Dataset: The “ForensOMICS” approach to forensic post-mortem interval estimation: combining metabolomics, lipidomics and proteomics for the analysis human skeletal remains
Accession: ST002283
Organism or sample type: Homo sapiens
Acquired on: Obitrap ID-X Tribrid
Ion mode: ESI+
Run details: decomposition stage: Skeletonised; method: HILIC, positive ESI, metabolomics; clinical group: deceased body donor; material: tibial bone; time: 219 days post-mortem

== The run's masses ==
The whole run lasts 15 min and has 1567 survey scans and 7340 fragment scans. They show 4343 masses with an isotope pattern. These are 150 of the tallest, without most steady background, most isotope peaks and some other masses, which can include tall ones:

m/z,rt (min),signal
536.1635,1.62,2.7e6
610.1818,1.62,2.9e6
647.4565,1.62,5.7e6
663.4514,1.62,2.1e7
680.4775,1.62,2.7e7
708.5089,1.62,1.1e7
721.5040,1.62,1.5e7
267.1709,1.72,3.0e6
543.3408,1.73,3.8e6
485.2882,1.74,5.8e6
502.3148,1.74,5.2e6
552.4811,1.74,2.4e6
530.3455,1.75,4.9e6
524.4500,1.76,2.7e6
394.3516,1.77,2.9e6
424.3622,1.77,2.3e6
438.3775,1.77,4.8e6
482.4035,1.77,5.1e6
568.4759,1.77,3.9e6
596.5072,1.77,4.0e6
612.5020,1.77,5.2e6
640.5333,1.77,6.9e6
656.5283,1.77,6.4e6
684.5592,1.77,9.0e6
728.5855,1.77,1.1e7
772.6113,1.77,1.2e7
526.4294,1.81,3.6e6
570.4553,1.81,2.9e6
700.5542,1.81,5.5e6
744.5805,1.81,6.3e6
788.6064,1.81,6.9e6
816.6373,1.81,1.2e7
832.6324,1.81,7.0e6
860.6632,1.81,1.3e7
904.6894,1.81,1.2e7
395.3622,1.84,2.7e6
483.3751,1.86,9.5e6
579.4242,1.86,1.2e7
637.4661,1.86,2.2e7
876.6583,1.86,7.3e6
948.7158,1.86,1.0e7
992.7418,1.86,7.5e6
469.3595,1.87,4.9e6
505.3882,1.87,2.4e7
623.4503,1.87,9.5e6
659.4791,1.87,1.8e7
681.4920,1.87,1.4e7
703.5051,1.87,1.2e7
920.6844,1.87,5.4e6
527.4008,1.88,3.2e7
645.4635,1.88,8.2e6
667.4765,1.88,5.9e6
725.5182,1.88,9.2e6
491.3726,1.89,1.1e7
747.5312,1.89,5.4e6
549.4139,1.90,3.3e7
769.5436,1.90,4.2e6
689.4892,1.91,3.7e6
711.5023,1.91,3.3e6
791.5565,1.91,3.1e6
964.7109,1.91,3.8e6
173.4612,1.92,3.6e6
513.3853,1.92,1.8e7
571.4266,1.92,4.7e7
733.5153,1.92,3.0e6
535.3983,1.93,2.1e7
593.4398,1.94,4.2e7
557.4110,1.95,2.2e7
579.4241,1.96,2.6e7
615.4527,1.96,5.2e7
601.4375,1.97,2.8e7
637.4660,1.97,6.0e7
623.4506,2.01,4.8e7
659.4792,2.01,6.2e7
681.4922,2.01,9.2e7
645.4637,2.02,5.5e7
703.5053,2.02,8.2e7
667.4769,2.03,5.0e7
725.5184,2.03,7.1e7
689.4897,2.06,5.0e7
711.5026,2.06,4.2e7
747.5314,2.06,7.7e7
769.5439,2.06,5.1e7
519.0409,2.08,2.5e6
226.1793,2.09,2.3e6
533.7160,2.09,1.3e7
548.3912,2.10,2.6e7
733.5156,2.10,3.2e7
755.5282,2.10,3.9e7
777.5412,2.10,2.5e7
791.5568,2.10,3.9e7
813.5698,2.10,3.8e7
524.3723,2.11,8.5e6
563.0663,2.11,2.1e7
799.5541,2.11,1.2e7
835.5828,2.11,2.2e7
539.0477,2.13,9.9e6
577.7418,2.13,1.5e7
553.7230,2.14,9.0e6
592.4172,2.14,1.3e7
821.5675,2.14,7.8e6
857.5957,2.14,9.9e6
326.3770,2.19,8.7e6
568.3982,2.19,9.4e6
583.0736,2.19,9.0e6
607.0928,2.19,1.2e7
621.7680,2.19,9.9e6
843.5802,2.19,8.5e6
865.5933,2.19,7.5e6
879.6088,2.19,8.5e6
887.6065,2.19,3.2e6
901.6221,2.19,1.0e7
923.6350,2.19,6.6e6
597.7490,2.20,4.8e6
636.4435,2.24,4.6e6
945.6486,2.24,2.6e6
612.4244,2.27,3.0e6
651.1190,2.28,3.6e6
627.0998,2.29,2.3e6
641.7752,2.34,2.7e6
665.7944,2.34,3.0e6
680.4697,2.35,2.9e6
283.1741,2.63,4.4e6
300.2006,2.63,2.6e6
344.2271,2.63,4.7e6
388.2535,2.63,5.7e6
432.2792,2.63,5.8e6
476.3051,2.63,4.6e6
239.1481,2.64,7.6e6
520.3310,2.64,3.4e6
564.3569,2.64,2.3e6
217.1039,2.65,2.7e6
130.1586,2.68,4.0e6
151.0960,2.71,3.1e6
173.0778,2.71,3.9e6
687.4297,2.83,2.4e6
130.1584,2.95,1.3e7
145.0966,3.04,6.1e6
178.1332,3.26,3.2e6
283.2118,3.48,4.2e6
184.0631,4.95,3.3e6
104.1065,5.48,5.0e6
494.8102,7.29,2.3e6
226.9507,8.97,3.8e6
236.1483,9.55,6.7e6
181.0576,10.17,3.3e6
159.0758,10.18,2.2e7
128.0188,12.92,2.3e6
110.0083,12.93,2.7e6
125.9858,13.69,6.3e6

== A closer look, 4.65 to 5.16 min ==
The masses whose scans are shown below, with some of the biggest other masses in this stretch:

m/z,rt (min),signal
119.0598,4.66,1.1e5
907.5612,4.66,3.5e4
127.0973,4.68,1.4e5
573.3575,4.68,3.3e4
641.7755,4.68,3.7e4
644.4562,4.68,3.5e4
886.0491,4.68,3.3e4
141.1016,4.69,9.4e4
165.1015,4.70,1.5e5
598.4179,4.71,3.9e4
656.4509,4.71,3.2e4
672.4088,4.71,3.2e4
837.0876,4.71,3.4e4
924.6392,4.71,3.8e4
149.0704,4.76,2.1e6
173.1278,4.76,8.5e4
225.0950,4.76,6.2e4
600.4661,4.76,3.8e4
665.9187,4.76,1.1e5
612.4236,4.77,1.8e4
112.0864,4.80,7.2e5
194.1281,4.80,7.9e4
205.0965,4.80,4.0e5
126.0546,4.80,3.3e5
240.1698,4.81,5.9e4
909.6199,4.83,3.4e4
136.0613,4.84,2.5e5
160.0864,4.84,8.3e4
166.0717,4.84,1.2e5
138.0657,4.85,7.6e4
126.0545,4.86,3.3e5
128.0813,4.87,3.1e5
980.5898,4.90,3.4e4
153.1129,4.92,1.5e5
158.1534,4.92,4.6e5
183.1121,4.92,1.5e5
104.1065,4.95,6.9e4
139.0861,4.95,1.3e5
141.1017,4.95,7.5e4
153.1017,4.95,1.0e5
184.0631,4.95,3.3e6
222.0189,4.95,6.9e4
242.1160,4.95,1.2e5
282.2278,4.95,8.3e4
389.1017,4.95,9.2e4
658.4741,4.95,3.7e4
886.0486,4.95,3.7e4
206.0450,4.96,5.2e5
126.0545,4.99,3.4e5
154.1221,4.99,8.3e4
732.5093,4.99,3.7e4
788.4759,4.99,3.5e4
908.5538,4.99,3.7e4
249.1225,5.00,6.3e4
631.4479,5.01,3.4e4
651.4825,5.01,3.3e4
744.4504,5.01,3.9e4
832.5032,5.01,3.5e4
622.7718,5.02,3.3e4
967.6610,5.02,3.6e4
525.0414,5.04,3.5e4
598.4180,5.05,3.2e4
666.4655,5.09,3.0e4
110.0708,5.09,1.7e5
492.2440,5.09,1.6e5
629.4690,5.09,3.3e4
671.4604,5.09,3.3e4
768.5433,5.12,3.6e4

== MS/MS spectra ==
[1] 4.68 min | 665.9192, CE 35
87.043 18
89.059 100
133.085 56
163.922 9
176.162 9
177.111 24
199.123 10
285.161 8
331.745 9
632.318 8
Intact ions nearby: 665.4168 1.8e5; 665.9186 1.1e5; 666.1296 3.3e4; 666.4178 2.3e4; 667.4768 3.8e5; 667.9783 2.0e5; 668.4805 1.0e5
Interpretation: No annotation. The spectrum may be mixed.

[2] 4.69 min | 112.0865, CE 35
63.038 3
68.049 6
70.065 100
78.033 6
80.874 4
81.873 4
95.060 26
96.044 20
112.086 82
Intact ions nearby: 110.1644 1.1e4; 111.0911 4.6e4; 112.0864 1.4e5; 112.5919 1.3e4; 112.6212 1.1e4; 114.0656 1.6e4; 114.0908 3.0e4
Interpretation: Mass differences fit NH3 to 95.060. C5H10N3+; most likely C5H9N3 as [M+H]+. No structure assigned. Estimated probability 0.72.
Candidates for C5H9N3 [M+H]+, with the chance of each: 2,5-dihydropyrrole-1-carboximidamide, N=C(N)N1CC=CC1, p=29%; 5-imino-3,4-dihydro-2H-pyridin-6-amine, N=C1CCCN=C1N, p=6%; not listed, p=65%

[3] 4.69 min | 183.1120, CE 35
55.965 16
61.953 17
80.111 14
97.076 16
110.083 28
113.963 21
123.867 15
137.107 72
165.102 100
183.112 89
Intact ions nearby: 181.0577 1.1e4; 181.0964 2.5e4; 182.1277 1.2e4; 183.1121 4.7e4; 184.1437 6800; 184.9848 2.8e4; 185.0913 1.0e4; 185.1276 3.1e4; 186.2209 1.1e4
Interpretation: Mass differences fit H2O to 165.102, CH2O2 to 137.107. Assigned product ions: 165.102 C9H13N2O+, 137.107 C8H13N2+, 97.076 C5H9N2+. C9H15N2O2+; most likely C9H14N2O2 as [M+H]+. No structure assigned. Estimated probability 0.85.

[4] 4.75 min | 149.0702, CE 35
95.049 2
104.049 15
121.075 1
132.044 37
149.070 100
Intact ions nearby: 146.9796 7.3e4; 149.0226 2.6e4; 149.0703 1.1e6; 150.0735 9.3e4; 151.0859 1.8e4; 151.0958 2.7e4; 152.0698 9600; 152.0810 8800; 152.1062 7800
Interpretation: The ion is C8H9N2O+. Estimated probability 1.00.

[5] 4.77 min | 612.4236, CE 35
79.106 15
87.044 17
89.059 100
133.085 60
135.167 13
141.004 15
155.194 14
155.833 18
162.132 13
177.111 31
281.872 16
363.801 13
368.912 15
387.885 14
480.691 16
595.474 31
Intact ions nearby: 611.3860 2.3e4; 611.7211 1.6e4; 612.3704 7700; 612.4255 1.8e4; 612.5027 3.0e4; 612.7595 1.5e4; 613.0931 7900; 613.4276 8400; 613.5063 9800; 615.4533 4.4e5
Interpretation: Unknown. The spectrum may be mixed.

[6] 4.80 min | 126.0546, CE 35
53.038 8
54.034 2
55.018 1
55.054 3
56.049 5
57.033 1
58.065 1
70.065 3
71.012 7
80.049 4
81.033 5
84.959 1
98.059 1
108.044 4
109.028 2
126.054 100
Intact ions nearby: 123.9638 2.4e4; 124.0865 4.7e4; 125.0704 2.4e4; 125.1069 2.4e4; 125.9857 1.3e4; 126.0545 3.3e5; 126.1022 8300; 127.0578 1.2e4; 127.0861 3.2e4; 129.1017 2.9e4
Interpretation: Fragment formulas: 108.044 C6H6NO+, 81.033 C5H5O+, 80.049 C5H6N+, 71.012 C3H3O2+, 56.049 C3H6N+, 53.038 C4H5+. C6H8NO2+; most likely C6H7NO2 as [M+H]+. No structure assigned. Estimated probability 0.99.
Candidates for C6H7NO2 [M+H]+, with the chance of each: 2-methyl-4H-1,4-oxazepin-5-one, CC1=CNC(=O)C=CO1, p=6%; Cc1occc(=O)c1N (in silico), p=4%; Cc1c(N)occc1=O (in silico), p=3%; not listed, p=87%

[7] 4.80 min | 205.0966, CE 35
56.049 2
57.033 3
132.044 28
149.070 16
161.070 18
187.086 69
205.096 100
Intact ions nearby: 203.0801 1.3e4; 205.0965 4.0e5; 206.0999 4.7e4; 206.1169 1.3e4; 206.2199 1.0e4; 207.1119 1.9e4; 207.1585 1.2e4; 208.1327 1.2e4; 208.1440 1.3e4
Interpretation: Fragments: 187.086 C11H11N2O+, 132.044 C8H6NO+. The ion is C11H13N2O2+. Estimated probability 1.00.

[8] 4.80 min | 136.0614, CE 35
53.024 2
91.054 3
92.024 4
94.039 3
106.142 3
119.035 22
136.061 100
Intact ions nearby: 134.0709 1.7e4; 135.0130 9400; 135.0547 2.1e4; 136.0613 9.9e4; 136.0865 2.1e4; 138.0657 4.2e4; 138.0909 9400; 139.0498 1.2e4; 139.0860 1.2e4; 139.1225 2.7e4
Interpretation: Assigned ions: 119.035 C5H3N4+, 94.039 C4H4N3+, 92.024 C4H2N3+. The ion is C5H6N5+. Estimated probability 1.00. Likely class: Imidazopyrimidines.

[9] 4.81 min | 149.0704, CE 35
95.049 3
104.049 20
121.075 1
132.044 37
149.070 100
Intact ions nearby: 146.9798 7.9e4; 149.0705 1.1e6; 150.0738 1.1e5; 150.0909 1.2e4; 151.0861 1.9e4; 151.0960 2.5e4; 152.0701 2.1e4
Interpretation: Fragment formulas: 132.044 C8H6NO+, 104.049 C7H6N+. The ion is C8H9N2O+. Estimated probability 1.00.

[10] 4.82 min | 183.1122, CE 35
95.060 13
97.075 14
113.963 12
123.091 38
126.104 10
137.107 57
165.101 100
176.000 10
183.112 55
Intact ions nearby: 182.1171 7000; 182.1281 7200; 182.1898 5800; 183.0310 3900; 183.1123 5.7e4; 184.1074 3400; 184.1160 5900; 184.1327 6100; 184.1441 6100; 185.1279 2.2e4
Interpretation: C9H15N2O2+; most likely C9H14N2O2 as [M+H]+. No structure assigned. Estimated probability 0.82.

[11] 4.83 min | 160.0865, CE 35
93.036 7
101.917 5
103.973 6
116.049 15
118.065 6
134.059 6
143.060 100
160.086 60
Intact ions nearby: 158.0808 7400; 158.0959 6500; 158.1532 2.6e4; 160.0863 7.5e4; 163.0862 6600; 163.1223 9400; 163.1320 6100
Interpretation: C9H10N3+; most likely C9H9N3 as [M+H]+. No structure assigned. Estimated probability 0.96.
Candidates for C9H9N3 [M+H]+, with the chance of each: 1H-indole-3-carboximidamide, N=C(N)c1c[nH]c2ccccc12, p=27%; not listed, p=73%

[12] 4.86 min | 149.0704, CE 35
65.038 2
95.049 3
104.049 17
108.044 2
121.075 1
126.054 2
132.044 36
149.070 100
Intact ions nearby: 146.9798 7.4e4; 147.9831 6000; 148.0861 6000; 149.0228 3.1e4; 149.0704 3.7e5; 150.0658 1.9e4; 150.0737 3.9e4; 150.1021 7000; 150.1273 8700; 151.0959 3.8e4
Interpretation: The ion is C8H9N2O+. Estimated probability 1.00.

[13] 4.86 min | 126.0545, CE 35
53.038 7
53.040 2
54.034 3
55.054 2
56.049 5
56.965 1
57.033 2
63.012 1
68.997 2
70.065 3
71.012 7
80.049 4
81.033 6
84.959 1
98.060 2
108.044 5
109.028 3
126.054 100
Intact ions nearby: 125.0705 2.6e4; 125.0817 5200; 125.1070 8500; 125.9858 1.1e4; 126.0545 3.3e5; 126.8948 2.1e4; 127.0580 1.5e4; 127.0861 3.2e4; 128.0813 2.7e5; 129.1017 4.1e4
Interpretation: The ion is C6H8NO2+. Estimated probability 1.00.

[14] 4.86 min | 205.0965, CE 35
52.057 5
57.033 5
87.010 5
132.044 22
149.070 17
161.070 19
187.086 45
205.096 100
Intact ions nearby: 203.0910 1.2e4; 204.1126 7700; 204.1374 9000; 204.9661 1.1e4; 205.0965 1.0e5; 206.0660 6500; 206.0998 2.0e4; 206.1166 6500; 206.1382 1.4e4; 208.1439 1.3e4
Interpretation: Assigned ions: 187.086 C11H11N2O+, 132.044 C8H6NO+. The ion is C11H13N2O2+. Estimated probability 1.00.

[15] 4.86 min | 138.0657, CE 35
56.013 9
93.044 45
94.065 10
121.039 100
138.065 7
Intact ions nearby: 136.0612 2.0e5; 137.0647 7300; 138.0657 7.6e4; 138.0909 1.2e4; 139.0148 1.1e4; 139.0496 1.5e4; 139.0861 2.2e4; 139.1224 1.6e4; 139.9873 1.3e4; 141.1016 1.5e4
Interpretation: C6H8N3O+; most likely C6H7N3O as [M+H]+. No structure assigned. Estimated probability 0.95.
Candidates for C6H7N3O [M+H]+, with the chance of each: 3-(1H-imidazol-5-yl)prop-2-enamide, NC(=O)C=Cc1cnc[nH]1, p=17%; 1H-diazepine-5-carboxamide, NC(=O)C1=CC=NNC=C1, p=4%; 3-amino-3-(1H-imidazol-5-yl)prop-1-en-1-one, NC(C=C=O)c1cnc[nH]1, p=3%; 5-amino-5,6-dihydro-1H-cyclopenta[d]imidazol-4-one, NC1Cc2[nH]cnc2C1=O, p=3%; not listed, p=73%

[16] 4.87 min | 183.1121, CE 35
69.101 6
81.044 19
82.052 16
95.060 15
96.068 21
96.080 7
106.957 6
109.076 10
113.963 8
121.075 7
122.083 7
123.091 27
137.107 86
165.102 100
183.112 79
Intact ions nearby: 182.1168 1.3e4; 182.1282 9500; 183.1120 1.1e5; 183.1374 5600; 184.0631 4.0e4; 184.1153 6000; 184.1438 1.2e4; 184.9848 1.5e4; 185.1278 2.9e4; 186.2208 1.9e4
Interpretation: Fragments: 165.102 C9H13N2O+, 137.107 C8H13N2+, 123.091 C7H11N2+, 81.044 C4H5N2+. C9H15N2O2+; most likely C9H14N2O2 as [M+H]+. No structure assigned. Estimated probability 0.96.
Candidates for C9H14N2O2 [M+H]+, with the chance of each: 6-(1H-imidazol-5-yl)hexanoic acid, O=C(O)CCCCCc1cnc[nH]1, p=16%; not listed, p=84%

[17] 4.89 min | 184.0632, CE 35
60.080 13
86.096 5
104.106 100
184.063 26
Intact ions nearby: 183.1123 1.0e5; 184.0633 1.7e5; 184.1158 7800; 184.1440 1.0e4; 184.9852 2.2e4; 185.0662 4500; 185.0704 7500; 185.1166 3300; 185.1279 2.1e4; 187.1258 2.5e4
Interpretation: Fragments: 104.106 C5H14NO+, 86.096 C5H12N+, 60.080 C3H10N+. The ion is C5H14NO4S+. Estimated probability 1.00. Likely class: Organic sulfuric acids and derivatives.

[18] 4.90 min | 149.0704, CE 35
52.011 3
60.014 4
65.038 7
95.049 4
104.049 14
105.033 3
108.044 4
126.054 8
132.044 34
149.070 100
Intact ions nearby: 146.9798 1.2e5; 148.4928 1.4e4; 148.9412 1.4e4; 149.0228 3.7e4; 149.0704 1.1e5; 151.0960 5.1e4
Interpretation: The ion is C8H9N2O+. Estimated probability 1.00.

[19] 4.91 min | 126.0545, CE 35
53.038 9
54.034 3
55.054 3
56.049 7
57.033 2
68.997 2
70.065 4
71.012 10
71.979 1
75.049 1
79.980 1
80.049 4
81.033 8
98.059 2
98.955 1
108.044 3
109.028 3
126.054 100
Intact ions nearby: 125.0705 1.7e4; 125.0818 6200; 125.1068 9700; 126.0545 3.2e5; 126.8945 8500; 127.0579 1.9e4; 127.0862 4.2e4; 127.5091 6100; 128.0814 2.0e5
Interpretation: Peaks explained: 81.033 C5H5O+, 71.012 C3H3O2+, 53.038 C4H5+. The ion is C6H8NO2+. Estimated probability 1.00.

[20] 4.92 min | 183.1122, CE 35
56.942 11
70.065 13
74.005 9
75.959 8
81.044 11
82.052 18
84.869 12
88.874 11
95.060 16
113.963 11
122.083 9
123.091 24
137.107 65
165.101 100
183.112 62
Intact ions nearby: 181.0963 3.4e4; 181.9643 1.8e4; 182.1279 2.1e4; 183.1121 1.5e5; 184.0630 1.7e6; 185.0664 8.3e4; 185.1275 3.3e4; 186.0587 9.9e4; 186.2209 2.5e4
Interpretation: Assigned product ions: 165.101 C9H13N2O+, 137.107 C8H13N2+. C9H15N2O2+; most likely C9H14N2O2 as [M+H]+. No structure assigned. Estimated probability 0.95.
Candidates for C9H14N2O2 [M+H]+, with the chance of each: 6-(1H-imidazol-5-yl)hexanoic acid, O=C(O)CCCCCc1cnc[nH]1, p=16%; not listed, p=84%

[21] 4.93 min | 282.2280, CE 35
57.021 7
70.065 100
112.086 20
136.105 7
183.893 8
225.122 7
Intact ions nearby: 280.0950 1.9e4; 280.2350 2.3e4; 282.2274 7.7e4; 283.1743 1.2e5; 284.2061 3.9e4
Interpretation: No annotation.

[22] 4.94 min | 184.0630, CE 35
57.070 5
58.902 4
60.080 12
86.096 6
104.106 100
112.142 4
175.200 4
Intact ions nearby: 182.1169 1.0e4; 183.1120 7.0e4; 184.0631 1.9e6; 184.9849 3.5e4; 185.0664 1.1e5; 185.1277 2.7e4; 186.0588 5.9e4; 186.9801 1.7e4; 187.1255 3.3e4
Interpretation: Fragments: 104.106 C5H14NO+, 86.096 C5H12N+, 60.080 C3H10N+, 57.070 C4H9+. The ion is C5H14NO4S+. Estimated probability 1.00. Likely class: Organic sulfuric acids and derivatives.

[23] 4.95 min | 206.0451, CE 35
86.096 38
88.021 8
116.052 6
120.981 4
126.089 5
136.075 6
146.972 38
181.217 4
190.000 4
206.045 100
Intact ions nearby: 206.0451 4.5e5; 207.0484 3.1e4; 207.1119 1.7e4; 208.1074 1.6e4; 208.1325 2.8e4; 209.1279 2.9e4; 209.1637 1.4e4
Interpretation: Comes out with scan 17, and together they fit one molecule, C5H13NO4S, as [M+H]+ there and [M+Na]+ here. Mass differences fit C3H9N to 146.972, SO3 to 126.089. Assigned ions: 146.972 C2H4NaO4S+, 126.089 C5H13NNaO+, 88.021 C3H6NS+, 86.096 C5H12N+. [M+Na]+ of C5H13NO4S, probably choline sulfate, C[N+](C)(C)CCOS(=O)(=O)[O-]. Estimated probability 0.78. Likely class: Organic sulfuric acids and derivatives.
Candidates for C5H13NO4S [M+Na]+, with the chance of each: choline sulfate, C[N+](C)(C)CCOS(=O)(=O)[O-], p=78%; not listed, p=22%

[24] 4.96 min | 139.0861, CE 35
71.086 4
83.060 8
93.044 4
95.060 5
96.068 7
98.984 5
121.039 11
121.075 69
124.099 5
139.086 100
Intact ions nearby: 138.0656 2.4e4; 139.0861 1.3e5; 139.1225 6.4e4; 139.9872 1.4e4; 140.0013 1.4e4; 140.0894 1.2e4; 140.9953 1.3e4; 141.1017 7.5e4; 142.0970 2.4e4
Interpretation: C7H11N2O+; most likely C7H10N2O as [M+H]+. No structure assigned. Estimated probability 0.96.

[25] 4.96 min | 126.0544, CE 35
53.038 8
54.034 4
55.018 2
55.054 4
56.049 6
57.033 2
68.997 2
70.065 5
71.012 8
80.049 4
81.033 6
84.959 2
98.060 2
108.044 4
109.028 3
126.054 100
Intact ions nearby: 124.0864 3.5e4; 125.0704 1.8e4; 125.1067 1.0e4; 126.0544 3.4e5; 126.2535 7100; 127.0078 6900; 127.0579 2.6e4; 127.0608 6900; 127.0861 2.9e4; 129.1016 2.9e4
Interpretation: The ion is C6H8NO2+. Estimated probability 1.00.

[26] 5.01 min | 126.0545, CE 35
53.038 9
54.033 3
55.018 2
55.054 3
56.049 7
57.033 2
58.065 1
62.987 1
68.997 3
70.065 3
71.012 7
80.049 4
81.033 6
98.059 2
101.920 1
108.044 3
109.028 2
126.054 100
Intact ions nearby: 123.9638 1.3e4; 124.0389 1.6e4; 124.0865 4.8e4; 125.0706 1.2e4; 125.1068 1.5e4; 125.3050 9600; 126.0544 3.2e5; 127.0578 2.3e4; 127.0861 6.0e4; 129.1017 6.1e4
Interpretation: The ion is C6H8NO2+. Estimated probability 1.00.

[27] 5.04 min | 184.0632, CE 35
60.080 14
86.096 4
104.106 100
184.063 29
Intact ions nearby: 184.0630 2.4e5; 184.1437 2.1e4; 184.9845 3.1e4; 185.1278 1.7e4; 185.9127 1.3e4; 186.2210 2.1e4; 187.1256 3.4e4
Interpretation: Elutes with scan 23, and together they fit one molecule, C5H13NO4S, as [M+Na]+ there and [M+H]+ here. So this ion is probably C5H14NO4S+.

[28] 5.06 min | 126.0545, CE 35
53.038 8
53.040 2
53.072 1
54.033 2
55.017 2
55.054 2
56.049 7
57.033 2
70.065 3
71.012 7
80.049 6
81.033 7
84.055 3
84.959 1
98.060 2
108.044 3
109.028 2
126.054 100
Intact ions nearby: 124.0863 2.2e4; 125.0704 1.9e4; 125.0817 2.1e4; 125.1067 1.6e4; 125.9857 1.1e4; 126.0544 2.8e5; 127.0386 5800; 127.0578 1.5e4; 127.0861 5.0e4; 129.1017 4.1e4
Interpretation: Fragments: 81.033 C5H5O+, 71.012 C3H3O2+, 56.049 C3H6N+, 53.038 C4H5+. C6H8NO2+; most likely C6H7NO2 as [M+H]+. No structure assigned. Estimated probability 0.98.
Candidates for C6H7NO2 [M+H]+, with the chance of each: 2-methyl-4H-1,4-oxazepin-5-one, CC1=CNC(=O)C=CO1, p=6%; Cc1occc(=O)c1N (in silico), p=4%; Cc1c(N)occc1=O (in silico), p=3%; not listed, p=87%

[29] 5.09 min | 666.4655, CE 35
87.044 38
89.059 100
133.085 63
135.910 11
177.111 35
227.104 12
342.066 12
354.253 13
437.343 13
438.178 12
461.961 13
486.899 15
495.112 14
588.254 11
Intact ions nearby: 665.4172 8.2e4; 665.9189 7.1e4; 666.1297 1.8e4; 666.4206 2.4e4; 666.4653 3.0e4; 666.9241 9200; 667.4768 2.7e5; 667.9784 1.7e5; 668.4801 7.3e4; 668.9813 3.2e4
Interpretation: Tentative formulas, best first: C36H64N3O8+, score 0.13. The spectrum may be mixed.

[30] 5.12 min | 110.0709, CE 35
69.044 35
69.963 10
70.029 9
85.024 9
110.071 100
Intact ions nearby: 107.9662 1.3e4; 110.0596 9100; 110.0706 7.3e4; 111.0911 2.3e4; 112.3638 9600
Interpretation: The ion is C5H8N3+. Estimated probability 1.00.

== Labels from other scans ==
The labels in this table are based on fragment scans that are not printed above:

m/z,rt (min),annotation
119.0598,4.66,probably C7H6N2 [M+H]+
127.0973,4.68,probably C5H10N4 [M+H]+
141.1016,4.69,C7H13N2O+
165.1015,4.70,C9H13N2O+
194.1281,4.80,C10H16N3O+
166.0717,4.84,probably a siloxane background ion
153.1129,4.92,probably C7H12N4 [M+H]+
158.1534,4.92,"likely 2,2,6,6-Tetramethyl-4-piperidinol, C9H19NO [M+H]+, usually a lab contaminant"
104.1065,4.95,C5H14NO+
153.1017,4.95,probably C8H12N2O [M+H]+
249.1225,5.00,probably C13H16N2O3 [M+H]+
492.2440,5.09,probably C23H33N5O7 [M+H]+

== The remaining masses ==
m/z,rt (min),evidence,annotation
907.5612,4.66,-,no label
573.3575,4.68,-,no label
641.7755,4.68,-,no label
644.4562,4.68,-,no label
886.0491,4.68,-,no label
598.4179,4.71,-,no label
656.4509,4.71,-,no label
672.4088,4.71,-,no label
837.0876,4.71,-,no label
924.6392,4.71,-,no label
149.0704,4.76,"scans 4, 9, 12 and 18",C8H9N2O+
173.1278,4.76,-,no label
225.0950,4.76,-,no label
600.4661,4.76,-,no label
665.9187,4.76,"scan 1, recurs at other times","no label (perhaps background, or a peak's tail)"
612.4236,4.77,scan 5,no label
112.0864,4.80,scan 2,probably C5H9N3 [M+H]+
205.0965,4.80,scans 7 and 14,C11H13N2O2+
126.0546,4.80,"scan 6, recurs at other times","probably C6H7NO2 [M+H]+ (perhaps background, or a peak's tail)"
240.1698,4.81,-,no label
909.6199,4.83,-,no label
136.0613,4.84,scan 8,C5H6N5+
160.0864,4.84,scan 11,probably C9H9N3 [M+H]+
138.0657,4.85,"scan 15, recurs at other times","probably C6H7N3O [M+H]+ (perhaps background, or a peak's tail)"
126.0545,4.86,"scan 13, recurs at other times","C6H8NO2+ (perhaps background, or a peak's tail)"
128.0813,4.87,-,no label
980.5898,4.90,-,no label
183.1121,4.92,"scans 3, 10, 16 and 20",probably C9H14N2O2 [M+H]+
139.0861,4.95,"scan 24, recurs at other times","probably C7H10N2O [M+H]+ (perhaps background, or a peak's tail)"
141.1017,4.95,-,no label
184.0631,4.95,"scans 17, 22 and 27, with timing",probably [M+H]+ of the molecule that gives 206.0450 (likely choline sulfate)
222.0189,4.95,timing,probably [M+K]+ of the molecule that gives 206.0450 (likely choline sulfate)
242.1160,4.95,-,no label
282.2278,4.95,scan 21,no label
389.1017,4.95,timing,probably [2M+Na]+ of the molecule that gives 206.0450 (likely choline sulfate)
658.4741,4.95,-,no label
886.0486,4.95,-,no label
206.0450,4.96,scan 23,"likely choline sulfate, C5H13NO4S [M+Na]+"
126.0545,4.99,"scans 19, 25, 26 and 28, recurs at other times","probably C6H7NO2 [M+H]+ (perhaps background, or a peak's tail)"
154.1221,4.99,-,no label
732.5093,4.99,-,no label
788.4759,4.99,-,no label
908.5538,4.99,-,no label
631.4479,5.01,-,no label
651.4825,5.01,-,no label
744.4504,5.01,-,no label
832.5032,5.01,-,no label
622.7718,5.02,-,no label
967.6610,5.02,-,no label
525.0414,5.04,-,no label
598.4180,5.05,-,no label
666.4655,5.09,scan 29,no label
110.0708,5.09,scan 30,C5H8N3+
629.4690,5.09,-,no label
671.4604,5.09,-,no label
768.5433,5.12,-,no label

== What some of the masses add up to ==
- At 4.96 min, 4 masses probably come from one molecule, likely choline sulfate (C5H13NO4S): 206.0450 [M+Na]+, 184.0631 [M+H]+, 222.0189 [M+K]+ and 389.1017 [2M+Na]+.